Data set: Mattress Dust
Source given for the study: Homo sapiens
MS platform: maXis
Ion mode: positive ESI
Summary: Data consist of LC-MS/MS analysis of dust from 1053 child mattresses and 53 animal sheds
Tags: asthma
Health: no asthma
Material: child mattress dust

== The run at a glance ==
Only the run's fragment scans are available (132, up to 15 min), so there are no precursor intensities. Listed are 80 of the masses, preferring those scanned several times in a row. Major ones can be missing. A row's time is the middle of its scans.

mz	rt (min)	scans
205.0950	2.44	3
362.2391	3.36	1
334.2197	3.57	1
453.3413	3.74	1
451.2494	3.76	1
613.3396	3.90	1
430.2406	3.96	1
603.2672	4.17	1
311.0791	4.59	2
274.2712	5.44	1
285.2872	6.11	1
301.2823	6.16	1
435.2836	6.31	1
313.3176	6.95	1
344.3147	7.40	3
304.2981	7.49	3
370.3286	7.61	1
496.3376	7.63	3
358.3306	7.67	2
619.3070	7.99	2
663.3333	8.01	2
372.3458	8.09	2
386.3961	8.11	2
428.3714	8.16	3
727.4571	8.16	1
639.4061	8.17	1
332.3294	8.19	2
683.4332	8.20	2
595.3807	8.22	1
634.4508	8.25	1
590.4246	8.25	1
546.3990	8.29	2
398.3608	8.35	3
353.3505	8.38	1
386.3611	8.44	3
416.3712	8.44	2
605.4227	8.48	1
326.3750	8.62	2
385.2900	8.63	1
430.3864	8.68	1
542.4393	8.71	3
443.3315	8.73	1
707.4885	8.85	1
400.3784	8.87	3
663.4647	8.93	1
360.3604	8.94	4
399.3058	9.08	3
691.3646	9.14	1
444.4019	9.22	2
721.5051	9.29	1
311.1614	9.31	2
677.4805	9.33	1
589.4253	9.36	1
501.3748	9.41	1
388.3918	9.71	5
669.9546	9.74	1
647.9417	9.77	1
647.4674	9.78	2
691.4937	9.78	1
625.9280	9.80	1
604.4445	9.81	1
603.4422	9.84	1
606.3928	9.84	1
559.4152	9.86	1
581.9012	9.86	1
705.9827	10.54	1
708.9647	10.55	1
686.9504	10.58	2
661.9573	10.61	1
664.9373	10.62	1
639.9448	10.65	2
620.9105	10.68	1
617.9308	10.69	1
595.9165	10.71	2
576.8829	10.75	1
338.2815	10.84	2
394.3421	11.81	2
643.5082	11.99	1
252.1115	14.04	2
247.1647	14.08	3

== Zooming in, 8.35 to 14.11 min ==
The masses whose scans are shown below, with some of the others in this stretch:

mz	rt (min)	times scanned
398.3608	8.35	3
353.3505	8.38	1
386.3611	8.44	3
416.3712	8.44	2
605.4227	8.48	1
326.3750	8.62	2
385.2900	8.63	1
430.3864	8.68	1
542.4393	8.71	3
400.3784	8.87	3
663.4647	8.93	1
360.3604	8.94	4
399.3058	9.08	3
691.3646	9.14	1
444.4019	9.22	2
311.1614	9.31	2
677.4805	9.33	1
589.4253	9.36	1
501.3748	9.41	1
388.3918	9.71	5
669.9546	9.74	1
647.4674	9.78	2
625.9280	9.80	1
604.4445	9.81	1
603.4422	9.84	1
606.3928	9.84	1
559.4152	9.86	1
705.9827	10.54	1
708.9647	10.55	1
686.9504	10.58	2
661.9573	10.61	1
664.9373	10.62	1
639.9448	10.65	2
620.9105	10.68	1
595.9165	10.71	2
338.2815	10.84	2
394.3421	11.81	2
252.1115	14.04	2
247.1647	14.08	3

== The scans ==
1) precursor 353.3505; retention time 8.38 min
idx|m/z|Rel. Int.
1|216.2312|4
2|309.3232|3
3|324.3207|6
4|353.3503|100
C22H45N2O+; most likely C22H44N2O as [M+H]+. No structure assigned. A better scan would help confirm this. (p = 0.77).
Possible structures (probability):
- 2-(2-heptadecyl-4,5-dihydroimidazol-1-yl)ethanol, CCCCCCCCCCCCCCCCCC1=NCCN1CCO as [M+H]+, p=0.39
- 2-[2-(15-methylhexadecyl)-4,5-dihydroimidazol-1-yl]ethanol, CC(C)CCCCCCCCCCCCCCC1=NCCN1CCO as [M+H]+, p=0.07
- CCCCCCCCCCCCCCCC1=NCC[N+]1(CC)CCO as [M]+, p=0.03
- none of these, p=0.51

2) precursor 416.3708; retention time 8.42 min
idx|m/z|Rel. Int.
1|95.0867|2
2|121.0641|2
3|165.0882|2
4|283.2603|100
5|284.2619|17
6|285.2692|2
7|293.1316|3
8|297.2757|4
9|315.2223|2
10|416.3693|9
Peaks explained: 297.2757 C19H37O2+, 283.2603 C18H35O2+. Ion formula probably C24H50NO4+. (p = 0.71)

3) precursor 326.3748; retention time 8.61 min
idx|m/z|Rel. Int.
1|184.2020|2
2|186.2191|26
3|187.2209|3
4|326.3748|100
Composition C22H48N+; not identified further. A better scan would help confirm this.

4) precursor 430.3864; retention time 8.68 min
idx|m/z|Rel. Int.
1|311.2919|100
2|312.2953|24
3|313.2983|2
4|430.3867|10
Tentatively bis(2-hydroxyethyl)-methyl-(2-octadecanoyloxyethyl)azanium, CCCCCCCCCCCCCCCCCC(=O)OCC[N+](C)(CCO)CCO or a related isomer (C25H52NO4, [M]+). (p = 0.62)

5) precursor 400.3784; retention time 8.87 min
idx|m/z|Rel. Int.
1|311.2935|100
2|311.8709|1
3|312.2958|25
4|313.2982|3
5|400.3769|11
Tentatively 2-hydroxyethyl-dimethyl-(2-octadecanoyloxyethyl)azanium, CCCCCCCCCCCCCCCCCC(=O)OCC[N+](C)(C)CCO or a related isomer (C24H50NO3, [M]+). (p = 0.59)

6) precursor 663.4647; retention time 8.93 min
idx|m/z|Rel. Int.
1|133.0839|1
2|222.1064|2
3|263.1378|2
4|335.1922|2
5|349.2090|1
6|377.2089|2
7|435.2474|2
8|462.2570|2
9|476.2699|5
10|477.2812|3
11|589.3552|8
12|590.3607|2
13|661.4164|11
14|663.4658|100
Ion formula probably C33H68NaO11+. Another ion of the same compound would help confirm this.

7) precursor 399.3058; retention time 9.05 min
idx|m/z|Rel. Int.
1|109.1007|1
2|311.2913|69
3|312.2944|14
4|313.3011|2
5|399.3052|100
Tentatively 2-[2-[2-(2-tridecan-7-yloxyethoxy)ethoxy]ethoxy]ethanol, CCCCCCC(CCCCCC)OCCOCCOCCOCCO or a related isomer (C21H44O5, [M+Na]+). (p = 0.51) Class: Organooxygen compounds. Another ion of the same compound would help confirm this.

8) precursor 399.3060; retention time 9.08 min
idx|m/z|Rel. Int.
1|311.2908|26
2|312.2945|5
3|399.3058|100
Tentatively 2-[2-[2-(2-tridecan-7-yloxyethoxy)ethoxy]ethoxy]ethanol, CCCCCCC(CCCCCC)OCCOCCOCCOCCO or a related isomer (C21H44O5, [M+Na]+). (p = 0.52) Class: Organooxygen compounds. Another ion of the same compound would help confirm this.

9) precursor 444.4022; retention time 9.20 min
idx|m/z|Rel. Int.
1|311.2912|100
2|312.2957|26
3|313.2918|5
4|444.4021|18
Assigned product ions: 313.2918 C23H37+, 311.2912 C20H39O2+. Ion formula probably C26H54NO4+. (p = 0.68).
Possible structures for C26H54NO4 [M]+ (probability):
- CCCCCCCCCCCCCCCCCC(=O)OCC[N+](C)(C)CCOCCO (in silico), p=0.11
- none of these, p=0.89

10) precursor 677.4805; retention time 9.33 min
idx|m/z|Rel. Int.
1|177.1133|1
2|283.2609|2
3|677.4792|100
Tentatively CCCCCCCCCCCCCCOCCOCCOCCOCCOCCOCCOCCOCCOCCOCCO or a related isomer (C34H70O11, [M+Na]+). (p = 0.50) Class: Organooxygen compounds. Another ion of the same compound would help confirm this.

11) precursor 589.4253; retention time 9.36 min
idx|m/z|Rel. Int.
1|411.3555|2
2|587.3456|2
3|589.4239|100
Ion formula probably C32H61O9+. A better scan would help confirm this.

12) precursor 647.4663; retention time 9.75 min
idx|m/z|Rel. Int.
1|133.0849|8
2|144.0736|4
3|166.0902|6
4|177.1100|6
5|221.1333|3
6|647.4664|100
C33H68NaO10+; most likely C33H68O10 as [M+Na]+. No structure assigned. (p = 0.82) Class: Organooxygen compounds. Another ion of the same compound would help confirm this.

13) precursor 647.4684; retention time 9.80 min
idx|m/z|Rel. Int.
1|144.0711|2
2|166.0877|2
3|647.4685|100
Ion formula probably C33H68NaO10+. A better scan would help confirm this.

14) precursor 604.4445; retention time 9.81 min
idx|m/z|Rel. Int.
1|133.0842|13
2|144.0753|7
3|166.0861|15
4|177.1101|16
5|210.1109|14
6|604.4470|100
C31H64NaO9+; most likely C31H64O9 as [M+Na]+. No structure assigned. The selected precursor is its M+1 isotope peak. (p = 0.70)

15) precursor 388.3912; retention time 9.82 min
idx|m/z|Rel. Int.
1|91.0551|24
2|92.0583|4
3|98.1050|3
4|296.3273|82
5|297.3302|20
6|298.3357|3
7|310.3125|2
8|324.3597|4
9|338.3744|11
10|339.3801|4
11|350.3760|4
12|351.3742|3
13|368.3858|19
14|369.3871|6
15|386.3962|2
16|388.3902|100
Composition C27H50N+; not identified further. A better scan would help confirm this.

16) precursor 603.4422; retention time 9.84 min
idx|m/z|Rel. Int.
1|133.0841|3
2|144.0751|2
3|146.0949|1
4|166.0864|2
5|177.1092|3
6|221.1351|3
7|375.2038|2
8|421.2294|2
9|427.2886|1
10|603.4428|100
Ion formula probably C31H64NaO9+. A better scan would help confirm this.

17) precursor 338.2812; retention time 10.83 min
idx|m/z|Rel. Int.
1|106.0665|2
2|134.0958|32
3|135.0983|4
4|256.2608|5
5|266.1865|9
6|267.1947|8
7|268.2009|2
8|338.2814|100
Ion formula probably C24H36N+. A better scan would help confirm this. (p = 0.72).
Possible structures for C24H35N [M+H]+ (probability):
- CC(C)(C)CC(C)(C)c1ccc(Nc2ccc(C(C)(C)C)cc2)cc1, p=0.27
- CC(C)(C)CC(C)(C)c1ccc(Nc2ccccc2C(C)(C)C)cc1, p=0.03
- 2,4-ditert-butyl-N-(4-tert-butylphenyl)aniline, CC(C)(C)c1ccc(Nc2ccc(C(C)(C)C)cc2C(C)(C)C)cc1, p=0.03
- none of these, p=0.67

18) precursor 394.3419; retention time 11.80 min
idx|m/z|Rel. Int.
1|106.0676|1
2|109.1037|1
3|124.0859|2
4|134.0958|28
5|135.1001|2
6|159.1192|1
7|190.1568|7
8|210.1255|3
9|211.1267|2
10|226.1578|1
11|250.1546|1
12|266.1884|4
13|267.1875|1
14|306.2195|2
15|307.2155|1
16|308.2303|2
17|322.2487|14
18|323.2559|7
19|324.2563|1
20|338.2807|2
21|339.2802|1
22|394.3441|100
C28H44N+; most likely C28H43N as [M+H]+. No structure assigned. A better scan would help confirm this. (p = 0.79).
Possible structures for C28H43N [M+H]+ (probability):
- DODPA, CC(C)(C)CC(C)(C)c1ccc(Nc2ccc(C(C)(C)CC(C)(C)C)cc2)cc1, p=0.39
- CCC(C)CC(C)(C)c1ccc(Nc2ccc(C(C)(C)CC(C)(C)C)cc2)cc1, p=0.03
- CCCC(C)C(C)(C)c1ccc(Nc2ccc(C(C)(C)C(C)CCC)cc2)cc1, p=0.03
- none of these, p=0.55

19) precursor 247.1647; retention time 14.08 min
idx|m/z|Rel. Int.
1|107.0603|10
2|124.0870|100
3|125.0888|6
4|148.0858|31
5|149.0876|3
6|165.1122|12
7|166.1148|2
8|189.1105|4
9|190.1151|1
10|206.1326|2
Fragments: 165.1122 C8H13N4+, 148.0858 C8H10N3+, 124.0870 C6H10N3+. Ion formula probably C12H19N6+. (p = 0.74)

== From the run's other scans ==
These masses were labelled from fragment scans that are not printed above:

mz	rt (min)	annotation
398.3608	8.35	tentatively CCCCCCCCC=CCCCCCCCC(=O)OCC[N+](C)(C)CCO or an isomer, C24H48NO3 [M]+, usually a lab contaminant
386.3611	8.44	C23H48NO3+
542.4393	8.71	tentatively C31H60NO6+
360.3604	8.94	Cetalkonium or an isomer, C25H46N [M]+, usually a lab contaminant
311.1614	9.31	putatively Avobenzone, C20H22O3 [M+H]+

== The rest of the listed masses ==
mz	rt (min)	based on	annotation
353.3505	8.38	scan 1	probably C22H44N2O [M+H]+
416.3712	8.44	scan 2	tentatively C24H50NO4+
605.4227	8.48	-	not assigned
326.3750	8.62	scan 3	probably C22H48N+
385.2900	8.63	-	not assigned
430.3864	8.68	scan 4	tentatively bis(2-hydroxyethyl)-methyl-(2-octadecanoyloxyethyl)azanium or an isomer, C25H52NO4 [M]+, usually a lab contaminant
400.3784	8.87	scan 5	tentatively 2-hydroxyethyl-dimethyl-(2-octadecanoyloxyethyl)azanium or an isomer, C24H50NO3 [M]+, usually a lab contaminant
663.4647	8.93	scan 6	tentatively C33H68NaO11+
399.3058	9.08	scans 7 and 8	tentatively 2-[2-[2-(2-tridecan-7-yloxyethoxy)ethoxy]ethoxy]ethanol or an isomer, C21H44O5 [M+Na]+, usually a lab contaminant
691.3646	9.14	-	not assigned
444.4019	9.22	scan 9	tentatively C26H54NO4+
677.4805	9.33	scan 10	tentatively CCCCCCCCCCCCCCOCCOCCOCCOCCOCCOCCOCCOCCOCCOCCO or an isomer, C34H70O11 [M+Na]+, usually a lab contaminant
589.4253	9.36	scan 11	tentatively C32H61O9+
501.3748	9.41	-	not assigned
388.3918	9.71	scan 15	probably C27H50N+
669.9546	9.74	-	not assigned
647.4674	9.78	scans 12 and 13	probably C33H68O10 [M+Na]+
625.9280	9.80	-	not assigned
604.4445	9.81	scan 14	perhaps an isotope peak of C31H64NaO9+
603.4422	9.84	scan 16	tentatively C31H64NaO9+
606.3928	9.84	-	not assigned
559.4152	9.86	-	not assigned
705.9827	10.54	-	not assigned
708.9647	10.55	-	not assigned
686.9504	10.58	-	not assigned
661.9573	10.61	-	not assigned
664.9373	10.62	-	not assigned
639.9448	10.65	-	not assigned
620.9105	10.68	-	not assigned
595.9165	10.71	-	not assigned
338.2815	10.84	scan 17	tentatively C24H36N+
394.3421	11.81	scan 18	probably C28H43N [M+H]+
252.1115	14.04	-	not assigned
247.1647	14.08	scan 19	tentatively C12H19N6+